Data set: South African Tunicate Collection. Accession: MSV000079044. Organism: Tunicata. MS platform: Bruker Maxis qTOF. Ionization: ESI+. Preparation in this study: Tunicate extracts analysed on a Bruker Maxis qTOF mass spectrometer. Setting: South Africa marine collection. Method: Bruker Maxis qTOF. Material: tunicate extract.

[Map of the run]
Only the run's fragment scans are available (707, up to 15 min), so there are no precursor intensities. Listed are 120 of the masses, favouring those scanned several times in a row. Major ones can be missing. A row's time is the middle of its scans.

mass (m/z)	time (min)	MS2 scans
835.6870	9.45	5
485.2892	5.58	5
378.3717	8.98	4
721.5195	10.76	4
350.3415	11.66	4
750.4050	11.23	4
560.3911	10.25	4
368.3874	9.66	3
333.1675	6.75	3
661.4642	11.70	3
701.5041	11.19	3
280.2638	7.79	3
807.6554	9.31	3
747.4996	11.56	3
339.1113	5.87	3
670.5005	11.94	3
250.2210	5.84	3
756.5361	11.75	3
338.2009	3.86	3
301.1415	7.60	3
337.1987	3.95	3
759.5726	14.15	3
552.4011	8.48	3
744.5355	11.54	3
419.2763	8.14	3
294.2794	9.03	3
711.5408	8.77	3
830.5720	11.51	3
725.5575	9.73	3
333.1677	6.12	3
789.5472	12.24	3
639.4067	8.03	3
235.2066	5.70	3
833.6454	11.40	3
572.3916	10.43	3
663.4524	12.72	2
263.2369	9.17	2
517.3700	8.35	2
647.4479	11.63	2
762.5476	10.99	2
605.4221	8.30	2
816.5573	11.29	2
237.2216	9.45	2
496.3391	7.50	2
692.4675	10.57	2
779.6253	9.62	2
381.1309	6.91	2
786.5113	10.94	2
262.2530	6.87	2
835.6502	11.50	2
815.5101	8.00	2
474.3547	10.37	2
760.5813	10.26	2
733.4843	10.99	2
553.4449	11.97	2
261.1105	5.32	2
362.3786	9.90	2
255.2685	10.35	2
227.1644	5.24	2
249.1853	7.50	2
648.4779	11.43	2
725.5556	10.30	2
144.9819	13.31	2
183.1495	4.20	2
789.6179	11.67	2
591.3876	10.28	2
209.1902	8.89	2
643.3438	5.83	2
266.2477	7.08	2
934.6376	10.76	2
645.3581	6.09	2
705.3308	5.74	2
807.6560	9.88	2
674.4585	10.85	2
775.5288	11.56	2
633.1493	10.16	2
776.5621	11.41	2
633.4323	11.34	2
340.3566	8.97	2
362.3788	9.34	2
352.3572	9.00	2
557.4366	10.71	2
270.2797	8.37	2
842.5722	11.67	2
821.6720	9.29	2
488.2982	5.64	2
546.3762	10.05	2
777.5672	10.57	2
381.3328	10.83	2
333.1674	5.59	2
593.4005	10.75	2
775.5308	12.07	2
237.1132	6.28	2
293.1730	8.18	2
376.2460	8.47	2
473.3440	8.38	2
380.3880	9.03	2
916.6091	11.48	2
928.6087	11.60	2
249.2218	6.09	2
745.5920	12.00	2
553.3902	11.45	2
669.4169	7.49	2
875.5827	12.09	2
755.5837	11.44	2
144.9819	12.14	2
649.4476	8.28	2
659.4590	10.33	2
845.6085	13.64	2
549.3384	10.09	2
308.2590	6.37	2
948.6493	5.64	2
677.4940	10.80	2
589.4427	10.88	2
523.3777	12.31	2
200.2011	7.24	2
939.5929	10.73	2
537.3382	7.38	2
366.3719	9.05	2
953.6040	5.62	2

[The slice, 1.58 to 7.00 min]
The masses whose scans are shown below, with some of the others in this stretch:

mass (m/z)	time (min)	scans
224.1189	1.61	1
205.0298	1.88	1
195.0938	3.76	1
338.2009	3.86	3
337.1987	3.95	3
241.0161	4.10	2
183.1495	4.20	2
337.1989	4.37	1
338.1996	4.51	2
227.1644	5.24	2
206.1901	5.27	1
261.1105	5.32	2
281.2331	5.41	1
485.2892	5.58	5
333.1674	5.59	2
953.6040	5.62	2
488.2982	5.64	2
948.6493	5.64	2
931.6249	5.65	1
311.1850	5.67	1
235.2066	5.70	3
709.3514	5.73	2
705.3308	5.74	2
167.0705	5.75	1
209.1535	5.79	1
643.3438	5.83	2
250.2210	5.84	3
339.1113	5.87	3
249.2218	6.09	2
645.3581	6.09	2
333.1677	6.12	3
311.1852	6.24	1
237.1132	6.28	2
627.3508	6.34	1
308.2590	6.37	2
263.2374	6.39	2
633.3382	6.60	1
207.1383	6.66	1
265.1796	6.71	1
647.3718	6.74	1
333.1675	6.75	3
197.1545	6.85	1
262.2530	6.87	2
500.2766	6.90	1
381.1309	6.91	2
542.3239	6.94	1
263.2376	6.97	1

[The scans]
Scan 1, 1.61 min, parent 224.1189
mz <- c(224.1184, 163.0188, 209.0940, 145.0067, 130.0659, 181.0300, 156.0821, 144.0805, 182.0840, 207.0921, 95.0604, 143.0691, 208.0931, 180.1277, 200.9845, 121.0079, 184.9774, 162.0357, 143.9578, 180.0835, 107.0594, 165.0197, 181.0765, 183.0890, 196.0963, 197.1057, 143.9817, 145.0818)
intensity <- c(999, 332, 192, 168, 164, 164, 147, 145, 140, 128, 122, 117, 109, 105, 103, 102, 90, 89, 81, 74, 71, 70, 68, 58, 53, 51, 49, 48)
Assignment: Losses from the precursor: NH3 to 207.0921. By mass alone: 156.0821 C11H10N+, 130.0659 C9H8N+.

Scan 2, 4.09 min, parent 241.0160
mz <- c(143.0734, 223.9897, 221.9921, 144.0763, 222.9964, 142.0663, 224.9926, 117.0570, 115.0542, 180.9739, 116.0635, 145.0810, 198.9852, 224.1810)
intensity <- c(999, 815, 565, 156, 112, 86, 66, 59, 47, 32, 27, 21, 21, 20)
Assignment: Losses from the precursor: NH3 to 223.9897.

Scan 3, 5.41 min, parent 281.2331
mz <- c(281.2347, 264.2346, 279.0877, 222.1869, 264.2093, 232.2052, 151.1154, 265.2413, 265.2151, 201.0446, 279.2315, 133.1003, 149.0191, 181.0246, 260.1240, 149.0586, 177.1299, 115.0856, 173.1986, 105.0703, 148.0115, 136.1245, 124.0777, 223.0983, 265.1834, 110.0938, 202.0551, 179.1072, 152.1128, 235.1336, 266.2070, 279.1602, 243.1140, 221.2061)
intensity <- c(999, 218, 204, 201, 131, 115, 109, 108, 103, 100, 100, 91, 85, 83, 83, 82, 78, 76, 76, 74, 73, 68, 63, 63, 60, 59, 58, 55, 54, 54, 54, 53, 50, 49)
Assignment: By mass alone: 115.0856 C5H11N2O+.

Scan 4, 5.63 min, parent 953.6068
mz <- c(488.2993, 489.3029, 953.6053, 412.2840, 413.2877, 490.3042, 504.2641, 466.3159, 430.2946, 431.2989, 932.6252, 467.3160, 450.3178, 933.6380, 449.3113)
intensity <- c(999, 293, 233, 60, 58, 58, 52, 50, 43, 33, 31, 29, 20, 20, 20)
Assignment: Ion formula C52H86N2NaO12+; adduct and structure open.

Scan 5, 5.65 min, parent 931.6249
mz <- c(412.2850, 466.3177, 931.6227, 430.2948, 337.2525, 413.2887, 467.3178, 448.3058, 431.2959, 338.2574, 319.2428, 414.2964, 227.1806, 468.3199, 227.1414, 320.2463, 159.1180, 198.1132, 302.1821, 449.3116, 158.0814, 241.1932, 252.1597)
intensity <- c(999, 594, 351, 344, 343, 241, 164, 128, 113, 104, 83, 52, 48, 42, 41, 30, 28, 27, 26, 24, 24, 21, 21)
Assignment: Ion formula C52H87N2O12+; adduct and structure open.
Fragment ions:
  931.6227 C52H87N2O12+ precursor
  467.3178 C30H43O4+
  466.3177 C26H44NO6+
  448.3058 C26H42NO5+
  430.2948 C26H40NO4+
  412.2850 C26H38NO3+
  337.2525 C24H33O+
  319.2428 C24H31+
  227.1806 C17H23+

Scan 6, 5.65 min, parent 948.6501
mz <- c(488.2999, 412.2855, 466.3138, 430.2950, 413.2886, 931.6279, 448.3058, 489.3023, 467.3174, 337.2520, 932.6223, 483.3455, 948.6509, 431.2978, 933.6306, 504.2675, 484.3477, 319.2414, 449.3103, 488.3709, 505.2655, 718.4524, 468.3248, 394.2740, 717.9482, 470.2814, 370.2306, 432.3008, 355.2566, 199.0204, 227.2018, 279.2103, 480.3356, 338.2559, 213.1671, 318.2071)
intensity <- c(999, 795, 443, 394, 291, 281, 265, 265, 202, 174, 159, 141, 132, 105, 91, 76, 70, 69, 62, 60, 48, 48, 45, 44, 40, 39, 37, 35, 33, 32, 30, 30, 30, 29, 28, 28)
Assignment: [2M+NH4]+ of C26H43NO6; probably glycocholic acid, CC(CCC(=O)NCC(=O)O)C1CCC2C3C(O)CC4CC(O)CCC4(C)C3CC(O)C12C or a near isomer. Another ion of the same compound would help confirm this.
Fragment ions:
  948.6509 C52H90N3O12+ precursor
  932.6223 C51H86N3O12+ loss of CH4
  931.6279 C52H87N2O12+ loss of NH3
  412.2855 C26H38NO3+
  319.2414 C24H31+

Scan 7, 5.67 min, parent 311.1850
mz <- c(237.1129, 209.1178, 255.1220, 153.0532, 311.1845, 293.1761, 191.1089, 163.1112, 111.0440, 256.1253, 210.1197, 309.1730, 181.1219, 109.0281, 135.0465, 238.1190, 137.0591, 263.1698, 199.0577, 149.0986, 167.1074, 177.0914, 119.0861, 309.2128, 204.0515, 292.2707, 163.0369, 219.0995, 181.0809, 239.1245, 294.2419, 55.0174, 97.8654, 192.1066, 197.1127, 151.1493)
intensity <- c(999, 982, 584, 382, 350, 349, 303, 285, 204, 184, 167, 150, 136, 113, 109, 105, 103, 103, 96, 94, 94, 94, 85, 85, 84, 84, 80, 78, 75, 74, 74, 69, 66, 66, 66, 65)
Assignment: Best ion formula, uncertain: C17H27O5+.
Fragment ions:
  311.1845 C17H27O5+ precursor
  293.1761 C17H25O4+ loss of H2O
  255.1220 C13H19O5+ loss of C4H8
  237.1129 C13H17O4+ loss of C4H10O
  209.1178 C12H17O3+ loss of C5H10O2
  181.1219 C11H17O2+ loss of C6H10O3
  177.0914 C11H13O2+ loss of C6H14O3
  167.1074 C10H15O2+ loss of C7H12O3
  163.1112 C11H15O+ loss of C6H12O4
  151.1493 C11H19+ loss of C6H8O5
  137.0591 C8H9O2+ loss of C9H18O3
  119.0861 C9H11+ loss of C8H16O5
  111.0440 C6H7O2+
  109.0281 C6H5O2+
  55.0174 C3H3O+

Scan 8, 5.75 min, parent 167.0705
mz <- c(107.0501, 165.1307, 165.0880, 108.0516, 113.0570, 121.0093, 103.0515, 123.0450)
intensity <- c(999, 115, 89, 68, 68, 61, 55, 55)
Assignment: Likely formula C9H10O3 ([M+H]+, ion C9H11O3+).
Fragment ions:
  123.0450 C7H7O2+ loss of C2H4O
  107.0501 C7H7O+ loss of C2H4O2
Structure candidates for C9H10O3 [M+H]+, most likely first:
  3-(4-hydroxyphenyl)propionic acid, O=C(O)CCc1ccc(O)cc1: 0.19
  other: 0.81

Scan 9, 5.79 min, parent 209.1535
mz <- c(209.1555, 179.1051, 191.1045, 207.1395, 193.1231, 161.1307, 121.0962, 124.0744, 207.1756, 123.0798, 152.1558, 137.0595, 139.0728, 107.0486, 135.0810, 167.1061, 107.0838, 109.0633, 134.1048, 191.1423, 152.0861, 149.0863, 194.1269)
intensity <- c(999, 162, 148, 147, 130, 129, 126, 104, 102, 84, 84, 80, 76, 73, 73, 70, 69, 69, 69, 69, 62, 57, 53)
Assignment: Likely formula C13H20O2 ([M+H]+, ion C13H21O2+).

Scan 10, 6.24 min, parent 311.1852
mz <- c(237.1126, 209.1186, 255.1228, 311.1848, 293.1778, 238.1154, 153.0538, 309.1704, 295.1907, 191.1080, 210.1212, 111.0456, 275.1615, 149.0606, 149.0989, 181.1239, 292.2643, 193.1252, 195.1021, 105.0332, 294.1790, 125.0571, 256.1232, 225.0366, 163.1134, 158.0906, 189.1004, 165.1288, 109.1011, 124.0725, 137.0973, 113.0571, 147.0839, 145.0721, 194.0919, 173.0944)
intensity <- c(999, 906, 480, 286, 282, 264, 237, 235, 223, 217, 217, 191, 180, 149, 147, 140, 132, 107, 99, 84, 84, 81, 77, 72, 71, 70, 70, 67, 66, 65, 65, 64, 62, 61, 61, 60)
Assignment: Best ion formula, uncertain: C17H27O5+.
Fragment ions:
  311.1848 C17H27O5+ precursor
  255.1228 C13H19O5+ loss of C4H8
  237.1126 C13H17O4+ loss of C4H10O
  209.1186 C12H17O3+ loss of C5H10O2
  195.1021 C11H15O3+ loss of C6H12O2
  191.1080 C12H15O2+ loss of C5H12O3
  181.1239 C11H17O2+ loss of C6H10O3
  165.1288 C11H17O+ loss of C6H10O4
  163.1134 C11H15O+ loss of C6H12O4
  153.0538 C8H9O3+ loss of C9H18O2
  149.0606 C9H9O2+ loss of C8H18O3
  137.0973 C9H13O+ loss of C8H14O4
  111.0456 C6H7O2+
  109.1011 C8H13+
  105.0332 C7H5O+

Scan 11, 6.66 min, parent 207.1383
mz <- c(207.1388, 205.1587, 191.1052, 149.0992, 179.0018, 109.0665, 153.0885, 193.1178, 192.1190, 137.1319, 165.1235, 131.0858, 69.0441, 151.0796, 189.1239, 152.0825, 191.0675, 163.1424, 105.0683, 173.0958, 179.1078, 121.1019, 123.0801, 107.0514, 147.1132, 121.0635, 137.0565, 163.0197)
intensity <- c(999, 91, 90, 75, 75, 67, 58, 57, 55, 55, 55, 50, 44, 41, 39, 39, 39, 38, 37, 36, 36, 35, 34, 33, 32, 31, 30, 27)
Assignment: Ion formula C13H19O2+; adduct and structure open.

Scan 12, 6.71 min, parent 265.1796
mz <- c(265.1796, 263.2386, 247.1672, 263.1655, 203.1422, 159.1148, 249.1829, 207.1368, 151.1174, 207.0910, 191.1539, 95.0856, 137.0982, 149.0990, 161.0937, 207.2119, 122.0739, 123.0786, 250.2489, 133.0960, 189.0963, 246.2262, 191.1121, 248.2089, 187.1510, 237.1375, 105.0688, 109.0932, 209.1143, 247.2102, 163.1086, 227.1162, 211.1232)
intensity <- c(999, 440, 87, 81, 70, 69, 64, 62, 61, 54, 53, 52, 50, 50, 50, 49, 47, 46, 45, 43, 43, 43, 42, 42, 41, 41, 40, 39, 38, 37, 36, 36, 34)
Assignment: Best ion formula, uncertain: C16H25O3+.

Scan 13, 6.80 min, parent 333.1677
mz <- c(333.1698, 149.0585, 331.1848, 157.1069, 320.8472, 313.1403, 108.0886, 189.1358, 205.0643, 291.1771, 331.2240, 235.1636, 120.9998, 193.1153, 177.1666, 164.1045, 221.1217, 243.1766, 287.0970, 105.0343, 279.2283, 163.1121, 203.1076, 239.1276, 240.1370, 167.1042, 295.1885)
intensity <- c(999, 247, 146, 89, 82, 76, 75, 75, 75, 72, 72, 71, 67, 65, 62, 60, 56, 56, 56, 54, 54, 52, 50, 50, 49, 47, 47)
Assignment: Best ion formula, uncertain: C17H26NaO5+. This scan alone may not settle the call.

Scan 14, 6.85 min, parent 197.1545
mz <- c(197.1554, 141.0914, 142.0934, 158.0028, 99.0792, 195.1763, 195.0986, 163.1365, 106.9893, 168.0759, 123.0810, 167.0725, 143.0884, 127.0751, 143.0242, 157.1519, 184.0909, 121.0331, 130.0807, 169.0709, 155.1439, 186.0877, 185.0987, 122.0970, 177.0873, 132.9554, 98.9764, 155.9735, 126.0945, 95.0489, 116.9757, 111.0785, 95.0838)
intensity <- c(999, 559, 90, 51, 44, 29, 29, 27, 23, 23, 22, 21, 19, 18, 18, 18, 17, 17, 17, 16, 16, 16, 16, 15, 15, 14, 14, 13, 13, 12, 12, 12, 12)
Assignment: Likely formula C12H20O2 ([M+H]+, ion C12H21O2+).
Fragment ions:
  197.1554 C12H21O2+ precursor
  141.0914 C8H13O2+ loss of C4H8
  123.0810 C8H11O+ loss of C4H10O

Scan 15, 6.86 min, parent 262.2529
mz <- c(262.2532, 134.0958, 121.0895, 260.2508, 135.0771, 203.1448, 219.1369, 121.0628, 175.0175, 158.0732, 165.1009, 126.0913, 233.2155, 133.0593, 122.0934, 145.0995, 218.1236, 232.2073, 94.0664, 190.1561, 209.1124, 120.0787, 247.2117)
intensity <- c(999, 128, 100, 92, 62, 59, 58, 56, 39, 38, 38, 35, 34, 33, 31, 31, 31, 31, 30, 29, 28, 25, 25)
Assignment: Best ion formula, uncertain: C18H32N+.

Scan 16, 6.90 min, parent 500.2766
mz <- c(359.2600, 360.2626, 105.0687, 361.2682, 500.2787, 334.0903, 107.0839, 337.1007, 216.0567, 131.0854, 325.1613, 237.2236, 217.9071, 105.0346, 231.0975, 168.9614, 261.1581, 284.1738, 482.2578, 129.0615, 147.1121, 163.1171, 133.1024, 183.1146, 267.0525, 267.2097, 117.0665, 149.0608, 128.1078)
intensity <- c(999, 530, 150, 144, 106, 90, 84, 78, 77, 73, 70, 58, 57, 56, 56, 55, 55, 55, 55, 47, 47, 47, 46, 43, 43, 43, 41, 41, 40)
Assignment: Lipid: LPE 20:5 (C25H42NO7P, [M+H]+).
Fragment ions:
  500.2787 C25H43NO7P+ precursor
  359.2600 C23H35O3+ loss of C2H8NO4P
  237.2236 C16H29O+
  183.1146 C7H20O3P+
  149.0608 C9H9O2+
  133.1024 C10H13+
  131.0854 C10H11+
  105.0687 C8H9+
  105.0346 C7H5O+

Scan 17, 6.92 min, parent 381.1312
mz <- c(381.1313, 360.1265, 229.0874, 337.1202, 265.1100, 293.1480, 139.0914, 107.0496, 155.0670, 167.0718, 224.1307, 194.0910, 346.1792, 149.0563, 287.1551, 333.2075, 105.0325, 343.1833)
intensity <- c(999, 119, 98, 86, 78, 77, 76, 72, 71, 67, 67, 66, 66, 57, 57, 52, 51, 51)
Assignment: Best ion formula, uncertain: C20H22NaO6+. This scan alone may not settle the call.

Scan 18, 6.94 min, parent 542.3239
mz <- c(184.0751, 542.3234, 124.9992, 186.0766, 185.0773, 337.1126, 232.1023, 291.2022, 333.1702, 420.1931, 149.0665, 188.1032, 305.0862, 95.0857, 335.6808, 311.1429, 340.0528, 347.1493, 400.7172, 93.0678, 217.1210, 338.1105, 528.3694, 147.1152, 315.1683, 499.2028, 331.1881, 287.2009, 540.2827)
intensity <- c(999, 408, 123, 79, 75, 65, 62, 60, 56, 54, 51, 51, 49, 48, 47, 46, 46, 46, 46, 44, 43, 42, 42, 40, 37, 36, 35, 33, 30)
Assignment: A weak lead: LPC 20:5, C28H48NO7P, [M+H]+.
Fragment ions:
  542.3234 C28H49NO7P+ precursor
  311.1429 C16H24O4P+
  217.1210 C14H17O2+
  124.9992 C2H6O4P+
  95.0857 C7H11+

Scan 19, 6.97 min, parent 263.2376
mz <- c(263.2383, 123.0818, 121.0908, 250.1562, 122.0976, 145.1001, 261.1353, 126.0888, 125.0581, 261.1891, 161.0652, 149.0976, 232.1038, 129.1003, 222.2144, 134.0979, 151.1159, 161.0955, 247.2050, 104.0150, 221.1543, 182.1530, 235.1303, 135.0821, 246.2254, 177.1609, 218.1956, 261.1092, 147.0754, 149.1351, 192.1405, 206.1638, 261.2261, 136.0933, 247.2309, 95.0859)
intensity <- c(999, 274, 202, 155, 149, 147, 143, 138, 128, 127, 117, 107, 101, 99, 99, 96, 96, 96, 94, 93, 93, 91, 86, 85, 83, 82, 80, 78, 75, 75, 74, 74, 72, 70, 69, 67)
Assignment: By mass alone: 149.0976 C10H13O+, 123.0818 C8H11O+, 95.0859 C7H11+.

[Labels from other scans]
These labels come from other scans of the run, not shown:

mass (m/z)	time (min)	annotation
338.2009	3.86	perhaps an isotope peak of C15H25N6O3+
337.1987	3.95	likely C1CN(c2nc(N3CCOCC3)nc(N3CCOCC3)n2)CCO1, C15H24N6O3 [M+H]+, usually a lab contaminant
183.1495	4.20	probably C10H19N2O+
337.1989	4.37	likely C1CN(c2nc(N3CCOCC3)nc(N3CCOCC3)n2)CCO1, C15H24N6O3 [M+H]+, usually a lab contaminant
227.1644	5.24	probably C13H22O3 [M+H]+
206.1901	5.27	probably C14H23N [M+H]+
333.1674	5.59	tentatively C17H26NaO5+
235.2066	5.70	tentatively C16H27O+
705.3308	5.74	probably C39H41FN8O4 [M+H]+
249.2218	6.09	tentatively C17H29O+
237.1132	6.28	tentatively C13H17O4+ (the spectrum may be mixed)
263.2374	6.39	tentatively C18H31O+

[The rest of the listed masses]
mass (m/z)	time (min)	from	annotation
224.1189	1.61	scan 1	no label
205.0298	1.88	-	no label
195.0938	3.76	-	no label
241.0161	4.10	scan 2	no label
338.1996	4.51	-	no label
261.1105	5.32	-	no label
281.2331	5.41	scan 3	no label
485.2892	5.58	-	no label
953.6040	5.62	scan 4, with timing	probably [2M+Na]+ of the molecule that gives 948.6493 (likely glycocholic acid or an isomer)
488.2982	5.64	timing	probably [M+Na]+ of the molecule that gives 948.6493 (likely glycocholic acid or an isomer)
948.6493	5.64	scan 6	likely glycocholic acid or an isomer, C26H43NO6 [2M+NH4]+
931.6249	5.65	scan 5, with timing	probably [2M+H]+ of the molecule that gives 948.6493 (likely glycocholic acid or an isomer)
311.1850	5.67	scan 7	tentatively C17H27O5+
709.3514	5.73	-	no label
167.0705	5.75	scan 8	probably C9H10O3 [M+H]+
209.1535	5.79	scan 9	probably C13H20O2 [M+H]+
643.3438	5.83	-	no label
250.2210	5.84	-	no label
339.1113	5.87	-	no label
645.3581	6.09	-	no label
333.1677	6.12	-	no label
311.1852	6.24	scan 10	tentatively C17H27O5+
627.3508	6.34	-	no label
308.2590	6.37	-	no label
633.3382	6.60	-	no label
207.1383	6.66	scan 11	probably C13H19O2+
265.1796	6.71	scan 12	tentatively C16H25O3+
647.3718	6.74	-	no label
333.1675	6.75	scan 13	tentatively C17H26NaO5+
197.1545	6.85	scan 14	probably C12H20O2 [M+H]+
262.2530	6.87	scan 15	tentatively C18H32N+
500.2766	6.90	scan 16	LPE 20:5, C25H42NO7P [M+H]+
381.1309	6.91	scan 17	tentatively C20H22NaO6+
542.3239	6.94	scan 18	tentatively LPC 20:5, C28H48NO7P [M+H]+
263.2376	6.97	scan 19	no label

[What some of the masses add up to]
- At 5.64 min, 4 masses probably come from one molecule, likely glycocholic acid or an isomer (C26H43NO6): 948.6493 [2M+NH4]+, 488.2982 [M+Na]+, 931.6249 [2M+H]+ and 953.6040 [2M+Na]+.